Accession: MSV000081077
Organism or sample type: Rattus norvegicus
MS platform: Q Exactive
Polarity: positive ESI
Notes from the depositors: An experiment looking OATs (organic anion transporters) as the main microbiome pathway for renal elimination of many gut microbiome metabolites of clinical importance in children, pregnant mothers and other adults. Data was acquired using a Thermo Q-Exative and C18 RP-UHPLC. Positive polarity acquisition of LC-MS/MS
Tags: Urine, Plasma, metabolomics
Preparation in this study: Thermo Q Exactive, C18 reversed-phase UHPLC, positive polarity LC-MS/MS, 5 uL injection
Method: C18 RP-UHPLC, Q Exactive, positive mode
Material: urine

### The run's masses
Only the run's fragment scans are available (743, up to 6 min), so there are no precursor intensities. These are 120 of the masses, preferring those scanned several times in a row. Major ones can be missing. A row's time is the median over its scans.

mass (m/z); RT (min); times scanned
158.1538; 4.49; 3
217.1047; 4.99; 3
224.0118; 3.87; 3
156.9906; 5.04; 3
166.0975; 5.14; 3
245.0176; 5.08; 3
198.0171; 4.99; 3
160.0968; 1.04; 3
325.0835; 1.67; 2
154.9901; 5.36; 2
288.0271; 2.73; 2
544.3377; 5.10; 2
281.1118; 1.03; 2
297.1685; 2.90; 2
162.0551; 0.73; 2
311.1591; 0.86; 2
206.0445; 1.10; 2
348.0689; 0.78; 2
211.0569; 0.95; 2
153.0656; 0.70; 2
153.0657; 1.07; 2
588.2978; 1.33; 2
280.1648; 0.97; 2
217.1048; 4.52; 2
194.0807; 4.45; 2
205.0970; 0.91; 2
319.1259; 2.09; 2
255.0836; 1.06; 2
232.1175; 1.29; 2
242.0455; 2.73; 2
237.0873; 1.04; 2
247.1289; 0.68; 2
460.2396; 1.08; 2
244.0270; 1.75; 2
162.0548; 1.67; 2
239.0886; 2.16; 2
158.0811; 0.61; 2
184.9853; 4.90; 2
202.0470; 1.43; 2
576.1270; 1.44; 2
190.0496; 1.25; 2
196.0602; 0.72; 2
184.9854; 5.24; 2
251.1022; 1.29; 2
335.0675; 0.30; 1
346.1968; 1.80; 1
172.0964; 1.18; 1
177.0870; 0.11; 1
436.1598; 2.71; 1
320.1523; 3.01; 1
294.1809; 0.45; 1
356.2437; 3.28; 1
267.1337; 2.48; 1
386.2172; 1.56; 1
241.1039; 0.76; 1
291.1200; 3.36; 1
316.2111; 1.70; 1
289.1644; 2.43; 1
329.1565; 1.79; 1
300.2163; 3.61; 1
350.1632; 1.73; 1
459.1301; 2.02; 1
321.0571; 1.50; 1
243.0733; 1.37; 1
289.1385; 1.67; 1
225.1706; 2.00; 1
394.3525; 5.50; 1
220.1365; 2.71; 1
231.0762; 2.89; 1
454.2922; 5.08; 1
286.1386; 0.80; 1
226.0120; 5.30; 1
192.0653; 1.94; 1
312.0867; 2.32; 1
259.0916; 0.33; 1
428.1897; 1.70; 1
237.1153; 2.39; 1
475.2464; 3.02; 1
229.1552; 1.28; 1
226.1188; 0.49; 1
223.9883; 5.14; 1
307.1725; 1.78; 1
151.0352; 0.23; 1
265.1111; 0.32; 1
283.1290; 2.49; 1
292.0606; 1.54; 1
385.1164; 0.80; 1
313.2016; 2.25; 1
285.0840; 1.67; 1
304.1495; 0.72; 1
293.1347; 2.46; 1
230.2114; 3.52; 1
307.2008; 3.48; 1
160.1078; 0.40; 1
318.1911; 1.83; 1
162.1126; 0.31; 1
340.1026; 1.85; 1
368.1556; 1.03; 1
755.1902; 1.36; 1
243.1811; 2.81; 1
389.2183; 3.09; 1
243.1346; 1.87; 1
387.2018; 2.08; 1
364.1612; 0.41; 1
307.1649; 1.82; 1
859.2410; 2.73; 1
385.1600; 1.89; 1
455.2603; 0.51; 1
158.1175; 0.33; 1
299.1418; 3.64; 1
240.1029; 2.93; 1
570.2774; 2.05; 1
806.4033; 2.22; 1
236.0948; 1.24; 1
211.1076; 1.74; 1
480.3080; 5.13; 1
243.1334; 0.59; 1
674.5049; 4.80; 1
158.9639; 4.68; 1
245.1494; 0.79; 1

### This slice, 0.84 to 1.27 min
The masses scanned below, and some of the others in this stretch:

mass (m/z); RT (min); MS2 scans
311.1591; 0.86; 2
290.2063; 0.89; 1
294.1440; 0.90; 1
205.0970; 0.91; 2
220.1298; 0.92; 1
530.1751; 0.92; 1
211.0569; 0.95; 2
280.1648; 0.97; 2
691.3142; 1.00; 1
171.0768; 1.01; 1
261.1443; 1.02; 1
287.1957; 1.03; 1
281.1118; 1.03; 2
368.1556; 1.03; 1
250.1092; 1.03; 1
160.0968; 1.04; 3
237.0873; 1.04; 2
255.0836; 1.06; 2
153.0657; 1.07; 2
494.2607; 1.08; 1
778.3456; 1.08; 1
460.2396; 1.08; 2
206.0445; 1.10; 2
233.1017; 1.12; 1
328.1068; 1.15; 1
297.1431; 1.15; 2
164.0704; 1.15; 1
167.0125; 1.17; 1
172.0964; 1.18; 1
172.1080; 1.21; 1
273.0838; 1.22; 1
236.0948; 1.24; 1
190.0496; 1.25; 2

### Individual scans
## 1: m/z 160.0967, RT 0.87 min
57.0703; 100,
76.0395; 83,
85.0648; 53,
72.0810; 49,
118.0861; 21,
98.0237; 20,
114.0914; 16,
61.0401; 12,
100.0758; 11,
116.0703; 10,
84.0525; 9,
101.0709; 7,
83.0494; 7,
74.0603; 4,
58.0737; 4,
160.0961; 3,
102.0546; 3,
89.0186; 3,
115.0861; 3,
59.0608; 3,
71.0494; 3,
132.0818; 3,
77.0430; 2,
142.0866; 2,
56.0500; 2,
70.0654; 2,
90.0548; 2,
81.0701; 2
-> The ion is C7H14NO3+. (p = 1.00). Likely class: Carboxylic acids and derivatives.
Fragment ions: 57.0703 = C4H9+; 72.0810 = C4H10N+ (C3H4O3 lost); 74.0603 = C3H8NO+ (C4H6O2 lost); 76.0395 = C2H6NO2+ (C5H8O lost); 83.0494 = C5H7O+ (C2H7NO2 lost); 85.0648 = C5H9O+ (C2H5NO2 lost); 98.0237 = C4H4NO2+; 100.0758 = C5H10NO+ (C2H4O2 lost); 114.0914 = C6H12NO+ (CH2O2 lost); 116.0703 = C5H10NO2+ (C2H4O lost); 118.0861 = C5H12NO2+ (C2H2O lost); 160.0961 = C7H14NO3+ precursor

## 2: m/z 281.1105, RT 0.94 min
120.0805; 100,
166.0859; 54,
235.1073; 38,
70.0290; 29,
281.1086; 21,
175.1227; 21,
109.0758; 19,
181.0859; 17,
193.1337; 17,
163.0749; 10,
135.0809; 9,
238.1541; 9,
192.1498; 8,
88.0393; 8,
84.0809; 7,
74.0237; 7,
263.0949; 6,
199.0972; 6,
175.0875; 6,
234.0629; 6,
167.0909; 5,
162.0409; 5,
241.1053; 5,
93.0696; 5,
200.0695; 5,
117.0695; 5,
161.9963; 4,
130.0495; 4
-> [M+H]+ of C13H16N2O5; a weak lead is Asp-Phe, NC(CC(=O)O)C(=O)NC(Cc1ccccc1)C(=O)O or something close to it. (p = 0.58).
Fragment ions: 70.0290 = C3H4NO+; 74.0237 = C2H4NO2+; 84.0809 = C5H10N+; 88.0393 = C3H6NO2+; 93.0696 = C7H9+; 109.0758 = C6H9N2+; 117.0695 = C9H9+; 120.0805 = C8H10N+; 130.0495 = C5H8NO3+; 135.0809 = C9H11O+; 163.0749 = C10H11O2+; 166.0859 = C9H12NO2+; 175.1227 = C11H15N2+; 181.0859 = C10H13O3+; 193.1337 = C11H17N2O+ (C2O4 lost); 199.0972 = C10H15O4+ (C3H2N2O lost); 200.0695 = C12H10NO2+; 235.1073 = C12H15N2O3+ (CH2O2 lost)
Chance of each structure for C13H16N2O5 [M+H]+: Asp-Phe, NC(CC(=O)O)C(=O)NC(Cc1ccccc1)C(=O)O: 18%; H-phe-asp-oh, NC(Cc1ccccc1)C(=O)NC(CC(=O)O)C(=O)O: 6%; not listed: 76%

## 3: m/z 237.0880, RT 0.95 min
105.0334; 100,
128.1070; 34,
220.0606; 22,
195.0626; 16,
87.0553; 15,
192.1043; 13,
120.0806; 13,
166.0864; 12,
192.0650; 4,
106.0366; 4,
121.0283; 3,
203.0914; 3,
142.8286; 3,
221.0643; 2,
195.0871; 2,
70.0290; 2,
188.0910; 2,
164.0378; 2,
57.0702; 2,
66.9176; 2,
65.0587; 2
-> Ion C11H13N2O4+, likely [M+H]+ of C11H12N2O4; structure open. (p = 0.71).
Fragment ions: 87.0553 = C3H7N2O+; 105.0334 = C7H5O+; 120.0806 = C8H10N+; 166.0864 = C9H12NO2+ (C2HNO2 lost); 192.0650 = C10H10NO3+ (CH3NO lost); 220.0606 = C11H10NO4+ (NH3 lost)
Chance of each structure for C11H12N2O4 [M+H]+: 2-Benzoylamino-succinamic acid, NC(=O)CC(NC(=O)c1ccccc1)C(=O)O: 21%; 4-amino-3-benzamido-4-oxobutanoic acid, NC(=O)C(CC(=O)O)NC(=O)c1ccccc1: 9%; O=C(O)CNC(=O)CNC(=O)c1ccccc1: 3%; not listed: 67%

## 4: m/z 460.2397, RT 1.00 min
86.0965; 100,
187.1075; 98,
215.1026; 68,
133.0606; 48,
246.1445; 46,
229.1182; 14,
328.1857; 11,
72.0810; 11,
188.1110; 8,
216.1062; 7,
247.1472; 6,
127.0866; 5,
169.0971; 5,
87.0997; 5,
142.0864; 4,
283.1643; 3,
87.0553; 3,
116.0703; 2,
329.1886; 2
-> Ion C19H34N5O8+, likely [M+H]+ of C19H33N5O8; structure open. (p = 1.00).
Fragment ions: 72.0810 = C4H10N+; 86.0965 = C5H12N+; 127.0866 = C6H11N2O+; 133.0606 = C4H9N2O3+; 142.0864 = C7H12NO2+; 169.0971 = C8H13N2O2+; 187.1075 = C8H15N2O3+; 215.1026 = C9H15N2O4+; 229.1182 = C10H17N2O4+; 246.1445 = C10H20N3O4+; 328.1857 = C15H26N3O5+

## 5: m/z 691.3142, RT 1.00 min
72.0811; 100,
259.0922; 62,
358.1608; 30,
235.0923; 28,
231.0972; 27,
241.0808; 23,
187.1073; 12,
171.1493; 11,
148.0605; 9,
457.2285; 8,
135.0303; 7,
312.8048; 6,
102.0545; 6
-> Low-mass fragments fit 171.1493 C9H19N2O+, 148.0605 C5H10NO4+, 135.0303 C5H3N4O+, 102.0545 C4H8NO2+, 72.0811 C4H10N+. No confident formula. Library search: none.

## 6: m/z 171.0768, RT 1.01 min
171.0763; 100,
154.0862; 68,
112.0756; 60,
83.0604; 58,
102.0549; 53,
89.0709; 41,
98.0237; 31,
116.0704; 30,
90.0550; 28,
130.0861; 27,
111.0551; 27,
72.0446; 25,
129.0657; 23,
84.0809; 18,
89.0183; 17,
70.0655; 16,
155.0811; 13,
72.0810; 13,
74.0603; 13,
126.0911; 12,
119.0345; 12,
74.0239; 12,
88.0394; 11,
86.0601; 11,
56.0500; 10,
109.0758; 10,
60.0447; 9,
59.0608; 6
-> The ion is C7H11N2O3+. (p = 0.99).
Fragment ions: 56.0500 = C3H6N+; 59.0608 = C2H7N2+; 60.0447 = C2H6NO+; 70.0655 = C4H8N+; 72.0446 = C3H6NO+ (C4H5NO2 lost); 72.0810 = C4H10N+ (C3HNO3 lost); 74.0239 = C2H4NO2+ (C5H7NO lost); 74.0603 = C3H8NO+ (C4H3NO2 lost); 83.0604 = C4H7N2+ (C3H4O3 lost); 84.0809 = C5H10N+ (C2HNO3 lost); 86.0601 = C4H8NO+ (C3H3NO2 lost); 88.0394 = C3H6NO2+ (C4H5NO lost); 89.0709 = C3H9N2O+ (C4H2O2 lost); 90.0550 = C3H8NO2+ (C4H3NO lost); 98.0237 = C4H4NO2+ (C3H7NO lost); 102.0549 = C4H8NO2+ (C3H3NO lost); 109.0758 = C6H9N2+ (CH2O3 lost); 111.0551 = C5H7N2O+ (C2H4O2 lost); 112.0756 = C6H10NO+ (CHNO2 lost); 116.0704 = C5H10NO2+ (C2HNO lost); 129.0657 = C5H9N2O2+ (C2H2O lost); 171.0763 = C7H11N2O3+ precursor

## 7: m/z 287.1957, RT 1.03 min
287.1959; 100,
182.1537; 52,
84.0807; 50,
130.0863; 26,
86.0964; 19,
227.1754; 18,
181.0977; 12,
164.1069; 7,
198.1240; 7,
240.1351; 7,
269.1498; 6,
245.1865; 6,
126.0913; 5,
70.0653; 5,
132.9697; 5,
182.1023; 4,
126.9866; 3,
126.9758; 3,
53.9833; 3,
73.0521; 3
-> Ion formula probably C14H27N2O4+. (p = 0.65).
Fragment ions: 70.0653 = C4H8N+; 84.0807 = C5H10N+; 86.0964 = C5H12N+; 126.0913 = C7H12NO+; 130.0863 = C6H12NO2+; 182.1537 = C11H20NO+; 227.1754 = C12H23N2O2+ (C2H4O2 lost); 240.1351 = C13H20O4+•; 245.1865 = C12H25N2O3+ (C2H2O lost); 287.1959 = C14H27N2O4+ precursor

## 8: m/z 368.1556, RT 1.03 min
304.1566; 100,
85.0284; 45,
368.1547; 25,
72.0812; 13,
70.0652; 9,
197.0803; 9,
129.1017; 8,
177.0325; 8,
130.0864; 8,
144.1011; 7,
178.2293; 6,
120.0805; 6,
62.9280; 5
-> Low-mass fragments fit 130.0864 C6H12NO2+, 129.1017 C6H13N2O+, 120.0805 C8H10N+, 85.0284 C4H5O2+, 72.0812 C4H10N+, 70.0652 C4H8N+. No confident formula. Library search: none.

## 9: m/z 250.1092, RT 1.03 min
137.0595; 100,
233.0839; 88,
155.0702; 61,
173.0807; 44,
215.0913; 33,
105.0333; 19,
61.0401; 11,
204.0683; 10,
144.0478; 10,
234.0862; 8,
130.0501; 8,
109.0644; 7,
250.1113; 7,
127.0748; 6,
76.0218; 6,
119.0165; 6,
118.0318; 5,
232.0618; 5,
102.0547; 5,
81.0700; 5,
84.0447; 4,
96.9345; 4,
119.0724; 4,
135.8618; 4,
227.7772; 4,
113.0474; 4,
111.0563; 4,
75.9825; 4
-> Ion formula probably C10H20NO4S+. (p = 0.81).
Fragment ions: 76.0218 = C2H6NS+; 81.0700 = C6H9+; 84.0447 = C4H6NO+; 102.0547 = C4H8NO2+; 105.0333 = C7H5O+; 109.0644 = C7H9O+; 118.0318 = C4H8NOS+; 119.0165 = C4H7O2S+; 127.0748 = C7H11O2+; 130.0501 = C5H8NO3+; 137.0595 = C8H9O2+; 144.0478 = C6H10NOS+; 155.0702 = C8H11O3+; 173.0807 = C8H13O4+ (C2H7NS lost); 204.0683 = C8H14NO3S+ (C2H6O lost); 233.0839 = C10H17O4S+ (NH3 lost); 250.1113 = C10H20NO4S+ precursor

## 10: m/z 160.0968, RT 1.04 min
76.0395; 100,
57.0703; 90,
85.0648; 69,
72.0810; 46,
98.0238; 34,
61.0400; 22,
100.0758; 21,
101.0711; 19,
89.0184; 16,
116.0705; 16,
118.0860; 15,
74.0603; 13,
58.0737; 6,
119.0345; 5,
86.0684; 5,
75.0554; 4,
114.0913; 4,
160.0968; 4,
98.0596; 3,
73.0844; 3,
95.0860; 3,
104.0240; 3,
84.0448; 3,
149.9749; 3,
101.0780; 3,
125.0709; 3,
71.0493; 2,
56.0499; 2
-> Ion C7H14NO3+, likely [M+H]+ of C7H13NO3; structure open. (p = 0.94).
Fragment ions: 57.0703 = C4H9+; 72.0810 = C4H10N+ (C3H4O3 lost); 74.0603 = C3H8NO+ (C4H6O2 lost); 76.0395 = C2H6NO2+ (C5H8O lost); 85.0648 = C5H9O+ (C2H5NO2 lost); 98.0238 = C4H4NO2+; 100.0758 = C5H10NO+ (C2H4O2 lost); 116.0705 = C5H10NO2+ (C2H4O lost); 118.0860 = C5H12NO2+ (C2H2O lost); 160.0968 = C7H14NO3+ precursor
Chance of each structure for C7H13NO3 [M+H]+: Gly-C5:0, CCCCC(=O)NCC(=O)O: 20%; Isovalerylglycine, CC(C)CC(=O)NCC(=O)O: 8%; not listed: 72%

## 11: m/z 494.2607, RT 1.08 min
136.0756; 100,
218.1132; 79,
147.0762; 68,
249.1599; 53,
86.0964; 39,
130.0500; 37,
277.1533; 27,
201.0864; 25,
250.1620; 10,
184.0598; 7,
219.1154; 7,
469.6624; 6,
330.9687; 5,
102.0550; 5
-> Ion C23H36N5O7+, likely [M+H]+ of C23H35N5O7; structure open. (p = 0.99). Likely class: Polypeptides.
Fragment ions: 86.0964 = C5H12N+; 102.0550 = C4H8NO2+; 130.0500 = C5H8NO3+; 136.0756 = C8H10NO+; 147.0762 = C5H11N2O3+; 184.0598 = C8H10NO4+; 201.0864 = C8H13N2O4+; 218.1132 = C8H16N3O4+; 249.1599 = C14H21N2O2+; 277.1533 = C13H19N5O2+•
Chance of each structure for C23H35N5O7 [M+H]+: CCC(C)C(NC(=O)C(N)Cc1ccc(O)cc1)C(=O)NC(C)C(=O)NC(CCC(N)=O)C(=O)O (in silico): 8%; CC(C)CC(NC(=O)C(N)Cc1ccc(O)cc1)C(=O)NC(C)C(=O)NC(CCC(N)=O)C(=O)O (in silico): 6%; not listed: 86%

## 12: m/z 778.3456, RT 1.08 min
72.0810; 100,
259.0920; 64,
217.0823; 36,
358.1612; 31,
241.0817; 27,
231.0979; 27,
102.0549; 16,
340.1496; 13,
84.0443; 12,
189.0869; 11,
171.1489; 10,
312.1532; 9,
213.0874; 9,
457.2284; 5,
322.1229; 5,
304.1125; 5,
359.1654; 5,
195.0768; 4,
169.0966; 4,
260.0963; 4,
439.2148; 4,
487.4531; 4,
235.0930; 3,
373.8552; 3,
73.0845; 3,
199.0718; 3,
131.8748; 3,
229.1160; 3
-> Low-mass fragments fit 171.1489 C9H19N2O+, 102.0549 C4H8NO2+, 84.0443 C4H6NO+, 72.0810 C4H10N+. No confident formula. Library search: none.

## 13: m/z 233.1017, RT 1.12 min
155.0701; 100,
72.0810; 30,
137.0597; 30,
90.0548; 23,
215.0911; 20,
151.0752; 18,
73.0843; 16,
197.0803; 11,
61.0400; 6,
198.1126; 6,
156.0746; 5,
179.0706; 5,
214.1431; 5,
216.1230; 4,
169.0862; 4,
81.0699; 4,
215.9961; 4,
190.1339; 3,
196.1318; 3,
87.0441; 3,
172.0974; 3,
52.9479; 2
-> Ion C10H17O6+, likely [M+H]+ of C10H16O6; structure open. (p = 0.75).
Fragment ions: 81.0699 = C6H9+; 137.0597 = C8H9O2+; 151.0752 = C9H11O2+; 155.0701 = C8H11O3+ (C2H6O3 lost); 169.0862 = C9H13O3+ (CH2O2 + H2O lost); 179.0706 = C10H11O3+ (3 H2O lost); 197.0803 = C10H13O4+ (2 H2O lost); 215.0911 = C10H15O5+ (H2O lost)

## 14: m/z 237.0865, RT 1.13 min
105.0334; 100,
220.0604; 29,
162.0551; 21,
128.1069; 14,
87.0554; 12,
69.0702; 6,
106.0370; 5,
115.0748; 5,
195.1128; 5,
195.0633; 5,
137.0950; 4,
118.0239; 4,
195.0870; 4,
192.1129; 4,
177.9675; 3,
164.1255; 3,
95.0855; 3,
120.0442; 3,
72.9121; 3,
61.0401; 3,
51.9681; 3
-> Ion formula probably C11H13N2O4+. (p = 0.72).
Fragment ions: 69.0702 = C5H9+; 87.0554 = C3H7N2O+; 105.0334 = C7H5O+; 137.0950 = C9H13O+ (C2N2O3 lost); 162.0551 = C9H8NO2+ (C2H5NO2 lost); 220.0604 = C11H10NO4+ (NH3 lost)
Chance of each structure for C11H12N2O4 [M+H]+: 2-Benzoylamino-succinamic acid, NC(=O)CC(NC(=O)c1ccccc1)C(=O)O: 21%; 4-amino-3-benzamido-4-oxobutanoic acid, NC(=O)C(CC(=O)O)NC(=O)c1ccccc1: 9%; O=C(O)CNC(=O)CNC(=O)c1ccccc1: 3%; not listed: 67%

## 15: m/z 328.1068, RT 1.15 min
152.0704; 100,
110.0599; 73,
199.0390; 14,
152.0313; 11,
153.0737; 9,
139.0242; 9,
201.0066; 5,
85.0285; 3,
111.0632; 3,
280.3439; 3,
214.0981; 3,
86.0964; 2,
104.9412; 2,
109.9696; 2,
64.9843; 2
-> Low-mass fragments fit 152.0704 C8H10NO2+, 110.0599 C6H8NO+. No confident formula. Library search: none.

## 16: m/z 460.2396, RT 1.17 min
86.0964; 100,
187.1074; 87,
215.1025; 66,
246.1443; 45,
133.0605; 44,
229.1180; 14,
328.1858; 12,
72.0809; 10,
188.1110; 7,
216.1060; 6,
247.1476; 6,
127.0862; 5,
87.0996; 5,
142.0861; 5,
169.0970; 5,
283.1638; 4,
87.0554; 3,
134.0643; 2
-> Ion C19H34N5O8+, likely [M+H]+ of C19H33N5O8; structure open. (p = 1.00).
Fragment ions: 72.0809 = C4H10N+; 86.0964 = C5H12N+; 127.0862 = C6H11N2O+; 133.0605 = C4H9N2O3+; 142.0861 = C7H12NO2+; 169.0970 = C8H13N2O2+; 187.1074 = C8H15N2O3+; 215.1025 = C9H15N2O4+; 229.1180 = C10H17N2O4+; 246.1443 = C10H20N3O4+; 328.1858 = C15H26N3O5+

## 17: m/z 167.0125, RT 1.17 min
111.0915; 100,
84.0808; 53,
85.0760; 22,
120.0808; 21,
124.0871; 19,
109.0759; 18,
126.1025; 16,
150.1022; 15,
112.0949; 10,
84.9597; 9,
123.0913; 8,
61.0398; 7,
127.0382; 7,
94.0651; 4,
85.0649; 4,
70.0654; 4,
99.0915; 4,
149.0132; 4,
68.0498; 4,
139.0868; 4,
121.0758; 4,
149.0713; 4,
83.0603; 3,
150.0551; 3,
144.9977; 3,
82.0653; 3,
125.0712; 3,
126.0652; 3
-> No confident formula. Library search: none.

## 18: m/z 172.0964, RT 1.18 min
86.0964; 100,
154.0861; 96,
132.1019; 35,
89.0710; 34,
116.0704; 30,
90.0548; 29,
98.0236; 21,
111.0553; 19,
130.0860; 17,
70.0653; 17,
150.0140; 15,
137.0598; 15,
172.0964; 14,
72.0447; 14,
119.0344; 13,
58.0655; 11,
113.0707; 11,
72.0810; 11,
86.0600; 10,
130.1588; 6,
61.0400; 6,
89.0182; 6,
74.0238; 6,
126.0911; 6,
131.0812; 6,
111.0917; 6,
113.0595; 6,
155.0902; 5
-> The ion is C8H14NO3+. (p = 0.95).
Fragment ions: 58.0655 = C3H8N+; 70.0653 = C4H8N+; 72.0447 = C3H6NO+; 72.0810 = C4H10N+; 74.0238 = C2H4NO2+ (C6H10O lost); 86.0600 = C4H8NO+ (C4H6O2 lost); 86.0964 = C5H12N+ (C3H2O3 lost); 90.0548 = C3H8NO2+ (C5H6O lost); 98.0236 = C4H4NO2+ (C4H10O lost); 116.0704 = C5H10NO2+ (C3H4O lost); 126.0911 = C7H12NO+ (CH2O2 lost); 130.0860 = C6H12NO2+ (C2H2O lost); 137.0598 = C8H9O2+ (H2O + NH3 lost); 154.0861 = C8H12NO2+ (H2O lost); 172.0964 = C8H14NO3+ precursor

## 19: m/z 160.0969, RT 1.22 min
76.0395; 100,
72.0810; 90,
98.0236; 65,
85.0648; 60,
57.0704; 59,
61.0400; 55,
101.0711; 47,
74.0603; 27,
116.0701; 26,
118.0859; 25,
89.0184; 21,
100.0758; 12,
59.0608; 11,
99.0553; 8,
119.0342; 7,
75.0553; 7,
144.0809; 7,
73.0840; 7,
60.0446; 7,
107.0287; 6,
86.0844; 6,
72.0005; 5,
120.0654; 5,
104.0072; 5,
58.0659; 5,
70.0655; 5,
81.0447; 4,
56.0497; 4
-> Ion C7H14NO3+, likely [M+H]+ of C7H13NO3; structure open. This scan alone may not settle the call. (p = 0.92).
Fragment ions: 57.0704 = C4H9+; 58.0659 = C3H8N+; 60.0446 = C2H6NO+; 70.0655 = C4H8N+ (C3H6O3 lost); 72.0810 = C4H10N+ (C3H4O3 lost); 74.0603 = C3H8NO+ (C4H6O2 lost); 76.0395 = C2H6NO2+ (C5H8O lost); 85.0648 = C5H9O+ (C2H5NO2 lost); 98.0236 = C4H4NO2+; 100.0758 = C5H10NO+ (C2H4O2 lost); 116.0701 = C5H10NO2+ (C2H4O lost); 118.0859 = C5H12NO2+ (C2H2O lost); 120.0654 = C4H10NO3+ (C3H4 lost)

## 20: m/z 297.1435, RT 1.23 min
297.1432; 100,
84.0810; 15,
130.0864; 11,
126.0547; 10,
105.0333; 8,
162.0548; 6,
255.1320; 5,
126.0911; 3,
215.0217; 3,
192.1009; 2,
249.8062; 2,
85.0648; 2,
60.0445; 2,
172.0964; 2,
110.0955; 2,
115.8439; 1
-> Ion C14H21N2O5+, likely [M+H]+ of C14H20N2O5; structure open. (p = 0.92).
Fragment ions: 60.0445 = C2H6NO+; 84.0810 = C5H10N+; 85.0648 = C5H9O+; 105.0333 = C7H5O+; 110.0955 = C7H12N+; 126.0547 = C6H8NO2+; 126.0911 = C7H12NO+; 130.0864 = C6H12NO2+; 162.0548 = C9H8NO2+; 172.0964 = C8H14NO3+; 192.1009 = C11H14NO2+; 297.1432 = C14H21N2O5+ precursor
Chance of each structure: CC(=O)NC(CCCCn1ccc(=O)c(O)c1C)C(=O)O as [M+H]+ (in silico): 7%; CC(=O)NC(CCCC[n+]1cc(O)cc(CO)c1)C(=O)O as [M]+: 6%; CC(=O)NC(CCCCn1cc(O)c(=O)cc1C)C(=O)O as [M+H]+ (in silico): 5%; not listed: 82%

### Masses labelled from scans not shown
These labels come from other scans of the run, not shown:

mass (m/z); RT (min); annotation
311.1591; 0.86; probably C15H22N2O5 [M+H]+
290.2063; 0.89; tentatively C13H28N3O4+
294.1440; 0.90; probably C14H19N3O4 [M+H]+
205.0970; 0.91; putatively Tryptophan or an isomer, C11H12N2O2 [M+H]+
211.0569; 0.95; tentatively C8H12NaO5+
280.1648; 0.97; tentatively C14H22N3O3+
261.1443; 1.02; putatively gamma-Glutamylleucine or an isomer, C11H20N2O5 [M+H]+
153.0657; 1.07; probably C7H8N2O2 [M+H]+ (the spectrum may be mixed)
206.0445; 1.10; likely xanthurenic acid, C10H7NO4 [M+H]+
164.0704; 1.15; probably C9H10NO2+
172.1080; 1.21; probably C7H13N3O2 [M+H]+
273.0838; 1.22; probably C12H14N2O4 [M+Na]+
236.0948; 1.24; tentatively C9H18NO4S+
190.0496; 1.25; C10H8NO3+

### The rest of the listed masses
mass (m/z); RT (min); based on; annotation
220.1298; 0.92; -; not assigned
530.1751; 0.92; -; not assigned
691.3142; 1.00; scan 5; not assigned
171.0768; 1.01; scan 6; C7H11N2O3+
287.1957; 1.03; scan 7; tentatively C14H27N2O4+
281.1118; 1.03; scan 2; tentatively Asp-Phe or an isomer, C13H16N2O5 [M+H]+
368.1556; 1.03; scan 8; not assigned
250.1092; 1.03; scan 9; tentatively C10H20NO4S+
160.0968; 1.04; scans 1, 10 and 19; probably C7H13NO3 [M+H]+
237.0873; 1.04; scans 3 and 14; probably C11H12N2O4 [M+H]+
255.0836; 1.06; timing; probably [M+Na]+ of the molecule that gives 233.1017 (C10H16O6)
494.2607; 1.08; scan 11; probably C23H35N5O7 [M+H]+
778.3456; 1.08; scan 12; not assigned
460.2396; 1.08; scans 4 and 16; probably C19H33N5O8 [M+H]+
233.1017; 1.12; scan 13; probably C10H16O6 [M+H]+
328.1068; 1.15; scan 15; not assigned
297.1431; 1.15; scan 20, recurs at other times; probably C14H20N2O5 [M+H]+ (perhaps background, or a peak's tail)
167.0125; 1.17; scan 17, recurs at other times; not assigned (perhaps background, or a peak's tail)
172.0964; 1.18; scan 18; C8H14NO3+

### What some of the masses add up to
- At 1.12 min, 2 masses probably come from one molecule, C10H16O6: 233.1017 [M+H]+ and 255.0836 [M+Na]+.